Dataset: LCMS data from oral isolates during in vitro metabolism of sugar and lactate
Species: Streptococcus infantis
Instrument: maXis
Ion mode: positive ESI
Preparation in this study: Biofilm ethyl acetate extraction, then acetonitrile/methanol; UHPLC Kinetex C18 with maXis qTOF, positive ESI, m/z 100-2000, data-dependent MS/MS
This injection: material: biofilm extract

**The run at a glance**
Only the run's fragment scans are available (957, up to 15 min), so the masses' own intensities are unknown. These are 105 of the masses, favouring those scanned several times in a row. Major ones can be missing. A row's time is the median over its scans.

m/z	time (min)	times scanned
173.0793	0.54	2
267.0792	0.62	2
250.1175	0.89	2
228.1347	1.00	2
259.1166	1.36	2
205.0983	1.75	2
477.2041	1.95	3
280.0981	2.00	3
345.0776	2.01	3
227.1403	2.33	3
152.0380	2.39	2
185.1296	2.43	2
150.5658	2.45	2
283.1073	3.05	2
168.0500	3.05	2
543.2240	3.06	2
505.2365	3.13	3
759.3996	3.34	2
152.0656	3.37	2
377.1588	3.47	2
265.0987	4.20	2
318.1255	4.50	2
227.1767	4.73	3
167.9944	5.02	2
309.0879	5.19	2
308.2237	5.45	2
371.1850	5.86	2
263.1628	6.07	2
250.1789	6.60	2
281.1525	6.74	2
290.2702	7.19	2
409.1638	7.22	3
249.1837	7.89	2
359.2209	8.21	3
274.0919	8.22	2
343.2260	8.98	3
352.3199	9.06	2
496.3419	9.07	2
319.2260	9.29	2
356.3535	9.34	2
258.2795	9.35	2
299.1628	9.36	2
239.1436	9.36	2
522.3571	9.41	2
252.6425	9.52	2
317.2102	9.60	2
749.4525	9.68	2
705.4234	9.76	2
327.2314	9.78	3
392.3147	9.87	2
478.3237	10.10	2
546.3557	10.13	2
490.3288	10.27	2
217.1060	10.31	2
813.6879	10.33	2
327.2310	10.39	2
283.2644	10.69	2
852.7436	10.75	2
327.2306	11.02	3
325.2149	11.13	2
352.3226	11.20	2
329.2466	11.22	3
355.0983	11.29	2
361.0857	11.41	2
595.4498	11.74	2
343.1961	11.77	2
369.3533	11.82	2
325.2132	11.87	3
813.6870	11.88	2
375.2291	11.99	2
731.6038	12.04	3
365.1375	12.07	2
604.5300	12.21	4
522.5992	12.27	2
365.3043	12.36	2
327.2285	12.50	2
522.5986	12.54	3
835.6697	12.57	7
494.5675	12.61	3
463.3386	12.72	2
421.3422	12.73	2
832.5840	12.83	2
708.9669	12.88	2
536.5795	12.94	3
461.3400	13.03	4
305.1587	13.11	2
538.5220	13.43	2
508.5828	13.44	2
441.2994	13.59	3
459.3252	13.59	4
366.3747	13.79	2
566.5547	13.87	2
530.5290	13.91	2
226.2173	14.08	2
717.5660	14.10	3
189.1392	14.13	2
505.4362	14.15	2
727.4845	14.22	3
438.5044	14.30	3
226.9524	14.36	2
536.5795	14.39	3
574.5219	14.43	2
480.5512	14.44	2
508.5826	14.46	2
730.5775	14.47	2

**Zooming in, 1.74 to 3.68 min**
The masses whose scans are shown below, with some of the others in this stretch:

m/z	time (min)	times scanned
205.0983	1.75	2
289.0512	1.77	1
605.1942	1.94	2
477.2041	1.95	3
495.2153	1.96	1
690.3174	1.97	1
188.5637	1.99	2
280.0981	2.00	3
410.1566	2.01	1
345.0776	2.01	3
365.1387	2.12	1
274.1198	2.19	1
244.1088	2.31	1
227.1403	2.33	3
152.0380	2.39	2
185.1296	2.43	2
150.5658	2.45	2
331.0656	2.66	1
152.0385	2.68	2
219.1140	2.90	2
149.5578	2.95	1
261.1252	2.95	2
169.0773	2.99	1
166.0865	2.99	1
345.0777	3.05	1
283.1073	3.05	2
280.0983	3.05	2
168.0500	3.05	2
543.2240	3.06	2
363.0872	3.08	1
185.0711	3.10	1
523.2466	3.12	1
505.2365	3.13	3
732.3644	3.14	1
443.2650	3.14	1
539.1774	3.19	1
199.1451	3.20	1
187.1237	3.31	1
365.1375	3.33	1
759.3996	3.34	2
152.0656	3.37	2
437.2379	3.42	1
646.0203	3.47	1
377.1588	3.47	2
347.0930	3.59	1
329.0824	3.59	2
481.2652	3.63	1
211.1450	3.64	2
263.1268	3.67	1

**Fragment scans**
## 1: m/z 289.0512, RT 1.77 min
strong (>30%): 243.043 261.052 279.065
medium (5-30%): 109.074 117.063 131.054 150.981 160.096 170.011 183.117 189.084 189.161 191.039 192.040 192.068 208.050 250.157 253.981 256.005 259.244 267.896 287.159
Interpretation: Precursor loses CO to 261.052, CH2O2 to 243.043. No confident formula. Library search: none.

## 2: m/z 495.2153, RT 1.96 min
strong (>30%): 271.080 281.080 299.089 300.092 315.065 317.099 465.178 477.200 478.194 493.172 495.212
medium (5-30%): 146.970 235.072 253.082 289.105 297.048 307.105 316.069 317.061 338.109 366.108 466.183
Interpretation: Tentative composition C27H31N2O7+.
Candidates for C27H27NO7 [M+NH4]+, with the chance of each: CCN(Cc1cc(C(=O)O)ccc1-c1cc(CC(=O)O)ccc1OC)C(=O)OCc1ccccc1 0.10; none of these 0.90
Peaks: 253.082 C11H13N2O5+; 271.080 C12H15O7+; 281.080 C17H13O4+; 297.048 C15H9N2O5+ loss of C12H22O2; 307.105 C18H15N2O3+ loss of C9H16O4; 317.061 C16H13O7+ loss of C11H18N2; 477.200 C27H29N2O6+ loss of H2O; 495.212 precursor

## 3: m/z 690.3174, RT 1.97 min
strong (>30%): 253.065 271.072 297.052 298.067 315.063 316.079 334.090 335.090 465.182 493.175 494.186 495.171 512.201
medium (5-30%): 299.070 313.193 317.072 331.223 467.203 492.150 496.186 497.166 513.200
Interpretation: Ranked ion formulas (unconfirmed): C35H48NO13+, score 0.13. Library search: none.

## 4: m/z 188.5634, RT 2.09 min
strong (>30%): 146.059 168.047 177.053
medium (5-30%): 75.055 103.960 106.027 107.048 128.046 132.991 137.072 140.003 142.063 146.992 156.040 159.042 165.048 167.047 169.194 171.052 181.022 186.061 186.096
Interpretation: No confident formula. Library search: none.

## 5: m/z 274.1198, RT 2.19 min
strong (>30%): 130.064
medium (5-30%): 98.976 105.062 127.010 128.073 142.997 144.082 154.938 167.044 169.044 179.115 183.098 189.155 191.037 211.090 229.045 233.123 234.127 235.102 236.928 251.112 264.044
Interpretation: Ranked ion formulas (unconfirmed): C14H16N3O3+, score 0.16. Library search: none.

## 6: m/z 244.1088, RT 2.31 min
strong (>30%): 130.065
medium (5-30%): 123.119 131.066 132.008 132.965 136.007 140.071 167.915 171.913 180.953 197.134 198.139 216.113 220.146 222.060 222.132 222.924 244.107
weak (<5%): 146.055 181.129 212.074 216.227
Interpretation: Tentative composition C13H14N3O2+. A better scan would help confirm this.
Peaks: 130.065 C9H8N+ loss of C4H6N2O2; 140.071 C7H10NO2+ loss of C6H4N2; 216.113 C12H14N3O+ loss of CO; 244.107 precursor

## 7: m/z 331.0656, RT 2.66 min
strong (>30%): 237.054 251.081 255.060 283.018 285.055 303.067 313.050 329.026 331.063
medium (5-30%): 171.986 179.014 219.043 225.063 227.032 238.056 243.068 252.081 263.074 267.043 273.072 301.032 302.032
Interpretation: Tentative composition C17H13ClFN2O2+.
Candidates for C17H12ClFN2O2 [M+H]+, with the chance of each: Pirazolac, O=C(O)Cc1nn(-c2ccc(F)cc2)cc1-c1ccc(Cl)cc1 0.19; none of these 0.81
Peaks: 225.063 C13H9N2O2+ loss of C4H4ClF; 251.081 C15H11N2O2+ loss of C2H2ClF; 252.081 C16H11FNO+ loss of CH2ClNO; 303.067 C16H13ClFN2O+ loss of CO; 313.050 C17H11ClFN2O+ loss of H2O; 331.063 precursor

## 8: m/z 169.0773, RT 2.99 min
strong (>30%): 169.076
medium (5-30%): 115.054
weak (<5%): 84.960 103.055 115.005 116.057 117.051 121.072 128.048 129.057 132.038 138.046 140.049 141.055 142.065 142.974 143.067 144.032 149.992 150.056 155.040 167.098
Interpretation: Tentatively Norharman, c1ccc2c(c1)[nH]c1cnccc12 (C11H8N2, [M+H]+). A better scan would help confirm this.
Candidates for C11H8N2 [M+H]+, with the chance of each: Norharman, c1ccc2c(c1)[nH]c1cnccc12 0.55; 5-Carboline, c1ccc2c(c1)[nH]c1ccncc12 0.04; none of these 0.41
Peaks: 103.055 C8H7+ loss of C3H2N2; 115.054 C9H7+ loss of C2H2N2; 128.048 C9H6N+ loss of C2H3N; 140.049 C10H6N+ loss of CH3N; 142.065 C10H8N+ loss of HCN; 169.076 precursor

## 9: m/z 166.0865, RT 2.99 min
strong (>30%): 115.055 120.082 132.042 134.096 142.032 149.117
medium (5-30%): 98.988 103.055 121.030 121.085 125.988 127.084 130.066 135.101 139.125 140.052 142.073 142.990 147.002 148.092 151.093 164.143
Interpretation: Likely formula C9H11NO2 ([M+H]+, ion C9H12NO2+). Much of the strong signal is not assigned to this ion.

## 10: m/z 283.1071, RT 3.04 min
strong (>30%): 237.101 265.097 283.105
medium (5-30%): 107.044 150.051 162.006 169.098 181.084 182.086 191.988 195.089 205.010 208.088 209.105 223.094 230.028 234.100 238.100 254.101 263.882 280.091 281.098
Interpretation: Likely formula C14H16N2O3 ([M+Na]+, ion C14H16N2NaO3+). Another ion of the same compound would help confirm this.
Peaks: 107.044 C2H7N2O3+ loss of C12H9Na; 150.051 C6H9NNaO2+ loss of C8H7NO; 195.089 C11H12N2Na+ loss of C3H4O3; 209.105 C12H14N2Na+ loss of C2H2O3; 237.101 C13H14N2NaO+ loss of CH2O2; 265.097 C14H14N2NaO2+ loss of H2O; 283.105 precursor

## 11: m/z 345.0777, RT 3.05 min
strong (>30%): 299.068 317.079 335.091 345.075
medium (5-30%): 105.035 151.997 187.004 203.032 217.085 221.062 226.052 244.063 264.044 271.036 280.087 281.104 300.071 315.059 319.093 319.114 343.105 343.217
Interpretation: Precursor loses CO to 317.079, CH2O2 to 299.068. No confident formula. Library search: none.

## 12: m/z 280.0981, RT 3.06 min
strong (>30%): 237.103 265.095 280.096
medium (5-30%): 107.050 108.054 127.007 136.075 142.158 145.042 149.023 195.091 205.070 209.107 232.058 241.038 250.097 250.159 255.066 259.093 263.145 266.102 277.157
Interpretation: No confident formula. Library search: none.

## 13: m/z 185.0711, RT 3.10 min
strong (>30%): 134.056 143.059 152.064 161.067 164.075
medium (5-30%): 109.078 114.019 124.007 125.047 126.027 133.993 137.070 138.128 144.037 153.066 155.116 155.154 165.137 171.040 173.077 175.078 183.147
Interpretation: Precursor loses C2H2O to 143.059. By mass alone: 114.019 C4H4NO3+. No confident formula. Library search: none.

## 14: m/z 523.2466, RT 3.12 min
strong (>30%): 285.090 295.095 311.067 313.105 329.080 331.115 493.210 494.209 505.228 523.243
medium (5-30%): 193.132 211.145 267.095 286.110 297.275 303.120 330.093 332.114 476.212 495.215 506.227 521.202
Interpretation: Precursor loses H2O to 505.228, C2H4 to 495.215. No confident formula. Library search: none.

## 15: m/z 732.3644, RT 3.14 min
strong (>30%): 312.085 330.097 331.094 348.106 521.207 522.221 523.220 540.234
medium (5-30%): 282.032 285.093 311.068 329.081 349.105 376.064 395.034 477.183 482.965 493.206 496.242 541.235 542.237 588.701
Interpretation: Ranked ion formulas (unconfirmed): C38H54NO13+, score 0.09. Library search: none.

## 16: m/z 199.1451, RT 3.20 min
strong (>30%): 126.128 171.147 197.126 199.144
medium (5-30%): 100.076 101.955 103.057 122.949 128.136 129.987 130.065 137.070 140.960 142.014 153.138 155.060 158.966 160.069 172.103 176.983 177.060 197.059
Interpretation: Tentative composition C10H19N2O2+.

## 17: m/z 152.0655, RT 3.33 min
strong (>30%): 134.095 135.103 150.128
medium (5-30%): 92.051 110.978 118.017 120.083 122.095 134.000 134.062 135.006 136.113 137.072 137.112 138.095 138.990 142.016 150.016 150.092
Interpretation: No confident formula. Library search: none.

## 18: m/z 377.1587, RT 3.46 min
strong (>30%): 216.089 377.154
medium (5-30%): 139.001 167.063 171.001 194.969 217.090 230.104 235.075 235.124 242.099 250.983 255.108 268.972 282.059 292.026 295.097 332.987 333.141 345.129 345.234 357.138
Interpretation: Tentatively COC(=O)NC(CCc1c(C)nc2n(C)c3nc[nH]c3c(=O)n12)C(=O)OC (C16H20N6O5, [M+H]+). A better scan would help confirm this.
Candidates for C16H20N6O5 [M+H]+, with the chance of each: COC(=O)NC(CCc1c(C)nc2n(C)c3nc[nH]c3c(=O)n12)C(=O)OC 0.62; none of these 0.38
Peaks: 242.099 C11H16NO5+ loss of C5H5N5; 255.108 C10H15N4O4+ loss of C6H6N2O; 282.059 C13H8N5O3+; 295.097 C14H11N6O2+; 345.129 C15H17N6O4+ loss of CH4O; 377.154 precursor

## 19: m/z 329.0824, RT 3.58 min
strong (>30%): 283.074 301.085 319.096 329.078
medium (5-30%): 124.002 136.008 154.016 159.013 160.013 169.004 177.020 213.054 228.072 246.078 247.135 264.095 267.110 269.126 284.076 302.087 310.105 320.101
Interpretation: Tentative composition C21H13O4+. Another ion of the same compound would help confirm this.

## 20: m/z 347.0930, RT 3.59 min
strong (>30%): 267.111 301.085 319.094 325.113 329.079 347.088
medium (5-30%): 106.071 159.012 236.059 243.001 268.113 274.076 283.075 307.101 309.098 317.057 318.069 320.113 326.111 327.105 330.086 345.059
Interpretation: Tentative composition C21H15O5+.

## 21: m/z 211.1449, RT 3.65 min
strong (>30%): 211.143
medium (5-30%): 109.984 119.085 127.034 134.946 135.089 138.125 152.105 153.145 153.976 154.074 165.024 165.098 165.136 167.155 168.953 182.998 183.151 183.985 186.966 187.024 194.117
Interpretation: Tentative composition C11H19N2O2+. Much of the strong signal is not assigned to this ion.

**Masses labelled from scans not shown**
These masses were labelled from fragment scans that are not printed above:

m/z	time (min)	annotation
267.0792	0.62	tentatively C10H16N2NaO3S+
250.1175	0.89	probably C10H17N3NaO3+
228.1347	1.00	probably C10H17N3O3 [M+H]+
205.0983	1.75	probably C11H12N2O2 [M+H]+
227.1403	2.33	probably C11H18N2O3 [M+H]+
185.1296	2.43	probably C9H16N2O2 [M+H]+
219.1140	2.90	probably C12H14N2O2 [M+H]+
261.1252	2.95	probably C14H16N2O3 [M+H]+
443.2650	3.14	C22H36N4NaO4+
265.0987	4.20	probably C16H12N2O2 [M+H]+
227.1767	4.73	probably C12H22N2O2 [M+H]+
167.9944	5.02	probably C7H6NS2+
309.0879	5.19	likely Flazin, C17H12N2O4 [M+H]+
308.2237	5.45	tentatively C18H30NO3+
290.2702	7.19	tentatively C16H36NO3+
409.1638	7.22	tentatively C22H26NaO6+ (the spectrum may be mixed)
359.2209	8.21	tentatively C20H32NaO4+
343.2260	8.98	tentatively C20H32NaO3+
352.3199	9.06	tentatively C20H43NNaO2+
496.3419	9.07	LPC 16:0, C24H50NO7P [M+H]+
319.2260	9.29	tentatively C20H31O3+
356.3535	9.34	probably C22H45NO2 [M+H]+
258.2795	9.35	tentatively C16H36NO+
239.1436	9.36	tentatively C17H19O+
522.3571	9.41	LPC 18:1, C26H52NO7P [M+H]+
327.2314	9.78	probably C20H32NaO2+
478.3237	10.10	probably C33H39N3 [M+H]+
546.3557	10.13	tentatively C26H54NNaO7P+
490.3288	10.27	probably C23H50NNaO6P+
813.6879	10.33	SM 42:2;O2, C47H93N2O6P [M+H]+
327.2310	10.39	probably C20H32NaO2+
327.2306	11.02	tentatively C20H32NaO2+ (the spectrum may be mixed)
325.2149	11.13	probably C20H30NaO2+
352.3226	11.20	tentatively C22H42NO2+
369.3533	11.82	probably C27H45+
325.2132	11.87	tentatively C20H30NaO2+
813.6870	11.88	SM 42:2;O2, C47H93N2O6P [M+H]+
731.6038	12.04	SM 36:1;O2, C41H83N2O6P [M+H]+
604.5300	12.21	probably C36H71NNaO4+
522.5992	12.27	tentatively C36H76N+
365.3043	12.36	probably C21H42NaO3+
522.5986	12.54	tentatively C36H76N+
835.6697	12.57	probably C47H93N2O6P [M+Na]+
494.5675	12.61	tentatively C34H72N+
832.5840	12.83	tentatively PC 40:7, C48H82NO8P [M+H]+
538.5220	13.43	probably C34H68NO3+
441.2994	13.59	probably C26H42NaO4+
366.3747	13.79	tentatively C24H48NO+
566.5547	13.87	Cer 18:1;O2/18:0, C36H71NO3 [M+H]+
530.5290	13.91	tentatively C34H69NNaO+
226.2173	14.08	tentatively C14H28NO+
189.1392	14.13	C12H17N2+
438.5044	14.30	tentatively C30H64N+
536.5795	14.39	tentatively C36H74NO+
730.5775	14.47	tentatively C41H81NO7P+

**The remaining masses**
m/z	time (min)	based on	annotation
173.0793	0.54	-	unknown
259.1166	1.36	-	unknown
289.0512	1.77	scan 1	unknown
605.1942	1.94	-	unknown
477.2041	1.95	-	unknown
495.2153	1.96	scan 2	tentatively C27H31N2O7+
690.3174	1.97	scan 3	unknown
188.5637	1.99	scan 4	unknown
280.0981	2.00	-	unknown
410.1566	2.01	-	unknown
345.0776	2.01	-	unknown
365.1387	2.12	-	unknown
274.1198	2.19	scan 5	unknown
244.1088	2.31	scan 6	tentatively C13H14N3O2+
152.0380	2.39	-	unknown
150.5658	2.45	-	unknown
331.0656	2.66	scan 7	tentatively C17H13ClFN2O2+
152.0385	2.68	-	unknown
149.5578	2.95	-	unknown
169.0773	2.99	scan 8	tentatively Norharman, C11H8N2 [M+H]+
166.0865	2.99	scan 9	probably C9H11NO2 [M+H]+ (the spectrum may be mixed)
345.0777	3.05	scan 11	unknown
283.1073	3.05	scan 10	probably C14H16N2O3 [M+Na]+
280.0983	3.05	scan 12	unknown
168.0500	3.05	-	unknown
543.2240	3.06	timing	probably [2M+Na]+ of the molecule that gives 283.1073 (C14H16N2O3)
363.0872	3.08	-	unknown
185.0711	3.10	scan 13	unknown
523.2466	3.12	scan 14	unknown
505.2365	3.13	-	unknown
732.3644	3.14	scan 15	unknown
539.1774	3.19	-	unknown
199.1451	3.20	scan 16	tentatively C10H19N2O2+
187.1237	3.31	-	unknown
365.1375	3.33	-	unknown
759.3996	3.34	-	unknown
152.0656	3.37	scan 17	unknown
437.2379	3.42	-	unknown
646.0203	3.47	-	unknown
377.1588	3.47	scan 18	tentatively COC(=O)NC(CCc1c(C)nc2n(C)c3nc[nH]c3c(=O)n12)C(=O)OC, C16H20N6O5 [M+H]+
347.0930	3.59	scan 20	tentatively C21H15O5+
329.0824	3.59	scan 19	tentatively C21H13O4+
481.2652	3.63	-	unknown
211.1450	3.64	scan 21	tentatively C11H19N2O2+ (the spectrum may be mixed)
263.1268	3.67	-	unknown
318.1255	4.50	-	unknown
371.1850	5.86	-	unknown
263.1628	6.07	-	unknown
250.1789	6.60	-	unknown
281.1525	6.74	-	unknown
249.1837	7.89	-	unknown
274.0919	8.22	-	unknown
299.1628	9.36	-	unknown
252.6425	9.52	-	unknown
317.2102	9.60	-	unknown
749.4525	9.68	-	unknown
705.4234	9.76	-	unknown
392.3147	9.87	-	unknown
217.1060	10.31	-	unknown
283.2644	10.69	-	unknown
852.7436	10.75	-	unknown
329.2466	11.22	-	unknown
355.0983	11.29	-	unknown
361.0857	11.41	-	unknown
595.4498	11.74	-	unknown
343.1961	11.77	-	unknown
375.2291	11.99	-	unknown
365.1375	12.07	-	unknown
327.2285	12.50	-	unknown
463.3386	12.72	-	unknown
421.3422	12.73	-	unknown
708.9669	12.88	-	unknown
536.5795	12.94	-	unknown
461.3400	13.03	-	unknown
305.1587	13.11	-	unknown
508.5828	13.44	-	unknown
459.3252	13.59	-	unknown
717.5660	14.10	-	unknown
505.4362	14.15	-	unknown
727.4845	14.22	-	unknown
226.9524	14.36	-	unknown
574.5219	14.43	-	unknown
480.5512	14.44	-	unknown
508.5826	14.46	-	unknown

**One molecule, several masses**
- At 3.05 min, 2 masses probably come from one molecule, C14H16N2O3: 283.1073 [M+Na]+ and 543.2240 [2M+Na]+.